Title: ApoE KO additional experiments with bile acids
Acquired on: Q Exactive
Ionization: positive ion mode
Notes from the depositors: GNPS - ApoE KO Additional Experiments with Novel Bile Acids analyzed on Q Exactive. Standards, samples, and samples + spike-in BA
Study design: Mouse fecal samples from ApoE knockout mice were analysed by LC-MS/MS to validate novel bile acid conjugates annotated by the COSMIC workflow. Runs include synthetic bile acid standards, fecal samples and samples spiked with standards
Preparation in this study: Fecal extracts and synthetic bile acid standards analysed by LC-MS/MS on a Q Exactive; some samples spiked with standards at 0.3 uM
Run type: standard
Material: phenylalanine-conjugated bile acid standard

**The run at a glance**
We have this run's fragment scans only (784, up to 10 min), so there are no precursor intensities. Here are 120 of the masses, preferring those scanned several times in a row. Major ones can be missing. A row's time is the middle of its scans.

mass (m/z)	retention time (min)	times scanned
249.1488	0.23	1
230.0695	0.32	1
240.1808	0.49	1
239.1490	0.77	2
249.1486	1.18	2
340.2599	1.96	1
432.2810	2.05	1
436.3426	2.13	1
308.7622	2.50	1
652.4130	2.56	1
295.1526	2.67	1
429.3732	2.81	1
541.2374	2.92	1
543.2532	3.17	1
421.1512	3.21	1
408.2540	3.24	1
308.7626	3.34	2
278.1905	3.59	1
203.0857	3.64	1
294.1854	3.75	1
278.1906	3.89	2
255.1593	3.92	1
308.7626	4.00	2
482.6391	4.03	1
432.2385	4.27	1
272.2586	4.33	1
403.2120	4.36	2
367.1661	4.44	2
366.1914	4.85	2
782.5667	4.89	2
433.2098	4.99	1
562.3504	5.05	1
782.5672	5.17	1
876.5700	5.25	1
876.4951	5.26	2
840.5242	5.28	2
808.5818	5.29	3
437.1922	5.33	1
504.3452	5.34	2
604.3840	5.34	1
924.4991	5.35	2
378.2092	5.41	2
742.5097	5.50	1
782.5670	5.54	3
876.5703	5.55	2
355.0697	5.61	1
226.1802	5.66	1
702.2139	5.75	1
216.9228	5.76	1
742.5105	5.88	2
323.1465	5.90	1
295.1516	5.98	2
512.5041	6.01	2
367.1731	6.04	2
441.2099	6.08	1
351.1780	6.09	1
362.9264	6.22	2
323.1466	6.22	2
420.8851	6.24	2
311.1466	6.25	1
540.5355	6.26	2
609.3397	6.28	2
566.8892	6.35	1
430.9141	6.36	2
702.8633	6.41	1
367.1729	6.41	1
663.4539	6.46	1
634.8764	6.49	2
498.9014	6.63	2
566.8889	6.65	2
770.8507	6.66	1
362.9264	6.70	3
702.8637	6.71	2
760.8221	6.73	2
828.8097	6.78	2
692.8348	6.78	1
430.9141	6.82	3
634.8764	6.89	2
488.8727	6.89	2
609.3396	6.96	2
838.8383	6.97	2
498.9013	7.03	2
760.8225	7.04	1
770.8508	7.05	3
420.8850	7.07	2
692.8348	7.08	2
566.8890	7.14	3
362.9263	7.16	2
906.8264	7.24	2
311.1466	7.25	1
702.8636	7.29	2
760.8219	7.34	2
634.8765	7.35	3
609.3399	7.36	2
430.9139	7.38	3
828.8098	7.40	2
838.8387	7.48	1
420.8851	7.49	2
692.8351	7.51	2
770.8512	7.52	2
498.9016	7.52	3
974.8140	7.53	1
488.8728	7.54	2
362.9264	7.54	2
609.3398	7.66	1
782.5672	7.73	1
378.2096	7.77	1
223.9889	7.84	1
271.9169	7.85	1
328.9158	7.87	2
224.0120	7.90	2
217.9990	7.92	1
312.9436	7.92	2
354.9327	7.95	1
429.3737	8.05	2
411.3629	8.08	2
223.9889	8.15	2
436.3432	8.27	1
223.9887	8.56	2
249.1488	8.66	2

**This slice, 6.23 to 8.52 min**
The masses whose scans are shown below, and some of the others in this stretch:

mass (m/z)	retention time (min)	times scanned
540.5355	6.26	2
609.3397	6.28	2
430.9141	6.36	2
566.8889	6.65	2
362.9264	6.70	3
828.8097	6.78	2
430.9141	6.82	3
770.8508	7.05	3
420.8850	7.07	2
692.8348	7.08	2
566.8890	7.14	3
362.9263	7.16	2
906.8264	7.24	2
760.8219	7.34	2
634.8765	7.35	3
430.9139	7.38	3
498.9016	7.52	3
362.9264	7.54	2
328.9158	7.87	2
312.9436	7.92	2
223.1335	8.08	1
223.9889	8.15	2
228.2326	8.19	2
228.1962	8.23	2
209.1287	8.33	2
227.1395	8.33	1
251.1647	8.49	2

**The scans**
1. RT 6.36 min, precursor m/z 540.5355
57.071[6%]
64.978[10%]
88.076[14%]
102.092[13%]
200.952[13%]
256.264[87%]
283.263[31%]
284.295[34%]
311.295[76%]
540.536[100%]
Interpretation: Ion formula C34H70NO3+; adduct and structure open. Estimated probability 0.99.
Peak assignments:
m/z 57.071 C4H9+
m/z 88.076 C4H10NO+
m/z 102.092 C5H12NO+
m/z 256.264 C16H34NO+
m/z 283.263 C18H35O2+
m/z 284.295 C18H38NO+
m/z 311.295 C20H39O2+
m/z 540.536 C34H70NO3+ precursor

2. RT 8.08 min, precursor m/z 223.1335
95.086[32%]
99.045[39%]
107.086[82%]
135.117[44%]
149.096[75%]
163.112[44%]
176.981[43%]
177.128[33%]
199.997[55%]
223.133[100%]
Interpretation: Ion formula C13H19O3+; adduct and structure open. Estimated probability 0.99.
Peak assignments:
m/z 95.086 C7H11+
m/z 99.045 C5H7O2+
m/z 107.086 C8H11+
m/z 135.117 C10H15+
m/z 149.096 C10H13O+
m/z 163.112 C11H15O+
m/z 177.128 C12H17O+
m/z 223.133 C13H19O3+ precursor

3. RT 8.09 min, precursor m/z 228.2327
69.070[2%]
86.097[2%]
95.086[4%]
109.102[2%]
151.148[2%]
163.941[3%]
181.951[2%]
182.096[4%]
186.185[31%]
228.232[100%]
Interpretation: Ion C14H30NO+, likely [M+H]+ of C14H29NO; structure open. Estimated probability 0.95.
Structure candidates for C14H29NO [M+H]+, most likely first:
N-propan-2-ylundecanamide, CCCCCCCCCCC(=O)NC(C)C: 19%
N-propylundecanamide, CCCCCCCCCCC(=O)NCCC: 8%
NN-Dimethyllauramide, CCCCCCCCCCCC(=O)N(C)C: 4%
other: 69%
Peak assignments:
m/z 69.070 C5H9+
m/z 86.097 C5H12N+
m/z 95.086 C7H11+
m/z 109.102 C8H13+
m/z 151.148 C11H19+
m/z 186.185 C11H24NO+
m/z 228.232 C14H30NO+ precursor

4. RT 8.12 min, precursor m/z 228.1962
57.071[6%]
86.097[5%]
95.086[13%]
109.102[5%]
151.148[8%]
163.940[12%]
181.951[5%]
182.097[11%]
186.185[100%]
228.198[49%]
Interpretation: Ion C13H26NO2+, likely [M+H]+ of C13H25NO2; structure open. Estimated probability 0.94.
Structure candidates for C13H25NO2 [M+H]+, most likely first:
CCCC(O)CC1CCCC(CC(C)=O)N1: 13%
4-Nonanoylmorpholine, CCCCCCCCC(=O)N1CCOCC1: 11%
N-(11-oxoundecyl)acetamide, CC(=O)NCCCCCCCCCCC=O: 7%
N-(10-oxoundecyl)acetamide, CC(=O)CCCCCCCCCNC(C)=O: 7%
N-(9-methyl-8-oxodecyl)acetamide, CC(=O)NCCCCCCCC(=O)C(C)C: 3%
other: 59%
Peak assignments:
m/z 57.071 C4H9+
m/z 86.097 C5H12N+
m/z 95.086 C7H11+
m/z 109.102 C8H13+
m/z 151.148 C11H19+
m/z 186.185 C11H24NO+
m/z 228.198 C13H26NO2+ precursor

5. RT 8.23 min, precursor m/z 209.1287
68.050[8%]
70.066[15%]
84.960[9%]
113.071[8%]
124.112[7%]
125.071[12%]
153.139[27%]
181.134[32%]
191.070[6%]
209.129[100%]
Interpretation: Ion formula C11H17N2O2+; adduct and structure open. Estimated probability 0.91. Class: Carboxylic acids and derivatives.
Peak assignments:
m/z 68.050 C4H6N+
m/z 70.066 C4H8N+
m/z 113.071 C5H9N2O+
m/z 124.112 C8H14N+
m/z 125.071 C6H9N2O+
m/z 153.139 C9H17N2+
m/z 181.134 C10H17N2O+
m/z 209.129 C11H17N2O2+ precursor

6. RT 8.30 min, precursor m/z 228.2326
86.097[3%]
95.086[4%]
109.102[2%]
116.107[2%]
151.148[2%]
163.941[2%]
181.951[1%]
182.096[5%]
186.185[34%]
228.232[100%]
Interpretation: Ion C14H30NO+, likely [M+H]+ of C14H29NO; structure open. Estimated probability 0.96.
Structure candidates for C14H29NO [M+H]+, most likely first:
N-propan-2-ylundecanamide, CCCCCCCCCCC(=O)NC(C)C: 19%
N-propylundecanamide, CCCCCCCCCCC(=O)NCCC: 8%
NN-Dimethyllauramide, CCCCCCCCCCCC(=O)N(C)C: 4%
other: 69%
Peak assignments:
m/z 86.097 C5H12N+
m/z 95.086 C7H11+
m/z 109.102 C8H13+
m/z 116.107 C6H14NO+
m/z 151.148 C11H19+
m/z 186.185 C11H24NO+
m/z 228.232 C14H30NO+ precursor

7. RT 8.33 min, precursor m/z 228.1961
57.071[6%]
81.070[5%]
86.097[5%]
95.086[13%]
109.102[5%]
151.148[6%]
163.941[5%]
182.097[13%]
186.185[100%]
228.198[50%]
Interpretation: Ion C13H26NO2+, likely [M+H]+ of C13H25NO2; structure open. Estimated probability 0.91.
Structure candidates for C13H25NO2 [M+H]+, most likely first:
N-(9-methyl-8-oxodecyl)acetamide, CC(=O)NCCCCCCCC(=O)C(C)C: 14%
N-(10-oxoundecyl)acetamide, CC(=O)CCCCCCCCCNC(C)=O: 13%
CCCC(O)CC1CCCC(CC(C)=O)N1: 12%
N-(8-oxoundecyl)acetamide, CCCC(=O)CCCCCCCNC(C)=O: 4%
other: 57%
Peak assignments:
m/z 57.071 C4H9+
m/z 81.070 C6H9+
m/z 86.097 C5H12N+
m/z 95.086 C7H11+
m/z 109.102 C8H13+
m/z 151.148 C11H19+
m/z 186.185 C11H24NO+
m/z 228.198 C13H26NO2+ precursor

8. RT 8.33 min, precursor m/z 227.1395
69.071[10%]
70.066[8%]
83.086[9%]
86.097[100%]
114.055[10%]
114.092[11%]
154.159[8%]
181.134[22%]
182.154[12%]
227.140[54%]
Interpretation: Ion C11H19N2O3+, likely [M+H]+ of C11H18N2O3; structure open. Estimated probability 0.95. Class: Carboxylic acids and derivatives.
Peak assignments:
m/z 69.071 C5H9+
m/z 70.066 C4H8N+
m/z 83.086 C6H11+
m/z 86.097 C5H12N+
m/z 114.055 C5H8NO2+
m/z 114.092 C6H12NO+
m/z 181.134 C10H17N2O+
m/z 227.140 C11H19N2O3+ precursor

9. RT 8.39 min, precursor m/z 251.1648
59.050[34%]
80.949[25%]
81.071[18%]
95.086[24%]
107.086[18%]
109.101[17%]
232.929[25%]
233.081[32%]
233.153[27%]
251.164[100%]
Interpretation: Ion C15H23O3+, likely [M+H]+ of C15H22O3; structure open. Estimated probability 0.94.
Peak assignments:
m/z 59.050 C3H7O+
m/z 81.071 C6H9+
m/z 95.086 C7H11+
m/z 107.086 C8H11+
m/z 109.101 C8H13+
m/z 233.153 C15H21O2+
m/z 251.164 C15H23O3+ precursor

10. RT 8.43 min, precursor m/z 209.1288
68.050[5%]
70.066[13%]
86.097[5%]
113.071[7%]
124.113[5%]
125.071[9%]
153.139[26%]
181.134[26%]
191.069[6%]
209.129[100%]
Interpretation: Ion formula C11H17N2O2+; adduct and structure open. Estimated probability 0.91. Class: Carboxylic acids and derivatives.
Peak assignments:
m/z 68.050 C4H6N+
m/z 70.066 C4H8N+
m/z 86.097 C5H12N+
m/z 113.071 C5H9N2O+
m/z 124.113 C8H14N+
m/z 125.071 C6H9N2O+
m/z 153.139 C9H17N2+
m/z 181.134 C10H17N2O+
m/z 209.129 C11H17N2O2+ precursor

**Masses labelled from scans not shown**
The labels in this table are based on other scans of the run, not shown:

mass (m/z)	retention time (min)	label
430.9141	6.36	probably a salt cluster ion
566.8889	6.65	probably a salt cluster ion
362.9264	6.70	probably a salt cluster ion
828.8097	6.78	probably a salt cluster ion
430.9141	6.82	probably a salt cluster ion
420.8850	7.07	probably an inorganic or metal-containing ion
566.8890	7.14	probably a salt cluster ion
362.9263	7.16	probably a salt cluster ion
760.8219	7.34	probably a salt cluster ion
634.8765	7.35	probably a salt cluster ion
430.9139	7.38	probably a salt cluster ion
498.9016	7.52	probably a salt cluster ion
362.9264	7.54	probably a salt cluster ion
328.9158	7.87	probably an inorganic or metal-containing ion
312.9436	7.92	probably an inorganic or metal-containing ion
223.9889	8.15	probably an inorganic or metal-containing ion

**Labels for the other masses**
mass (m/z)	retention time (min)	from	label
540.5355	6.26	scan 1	C34H70NO3+
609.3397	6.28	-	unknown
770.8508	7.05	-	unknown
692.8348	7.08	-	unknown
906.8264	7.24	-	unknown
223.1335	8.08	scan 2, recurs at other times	C13H19O3+ (perhaps background, or a peak's tail)
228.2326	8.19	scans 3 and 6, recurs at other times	probably C14H29NO [M+H]+ (perhaps background, or a peak's tail)
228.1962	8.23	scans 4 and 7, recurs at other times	probably C13H25NO2 [M+H]+ (perhaps background, or a peak's tail)
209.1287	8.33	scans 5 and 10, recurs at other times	C11H17N2O2+ (perhaps background, or a peak's tail)
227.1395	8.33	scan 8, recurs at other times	probably C11H18N2O3 [M+H]+ (perhaps background, or a peak's tail)
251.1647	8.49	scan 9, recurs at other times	probably C15H22O3 [M+H]+ (perhaps background, or a peak's tail)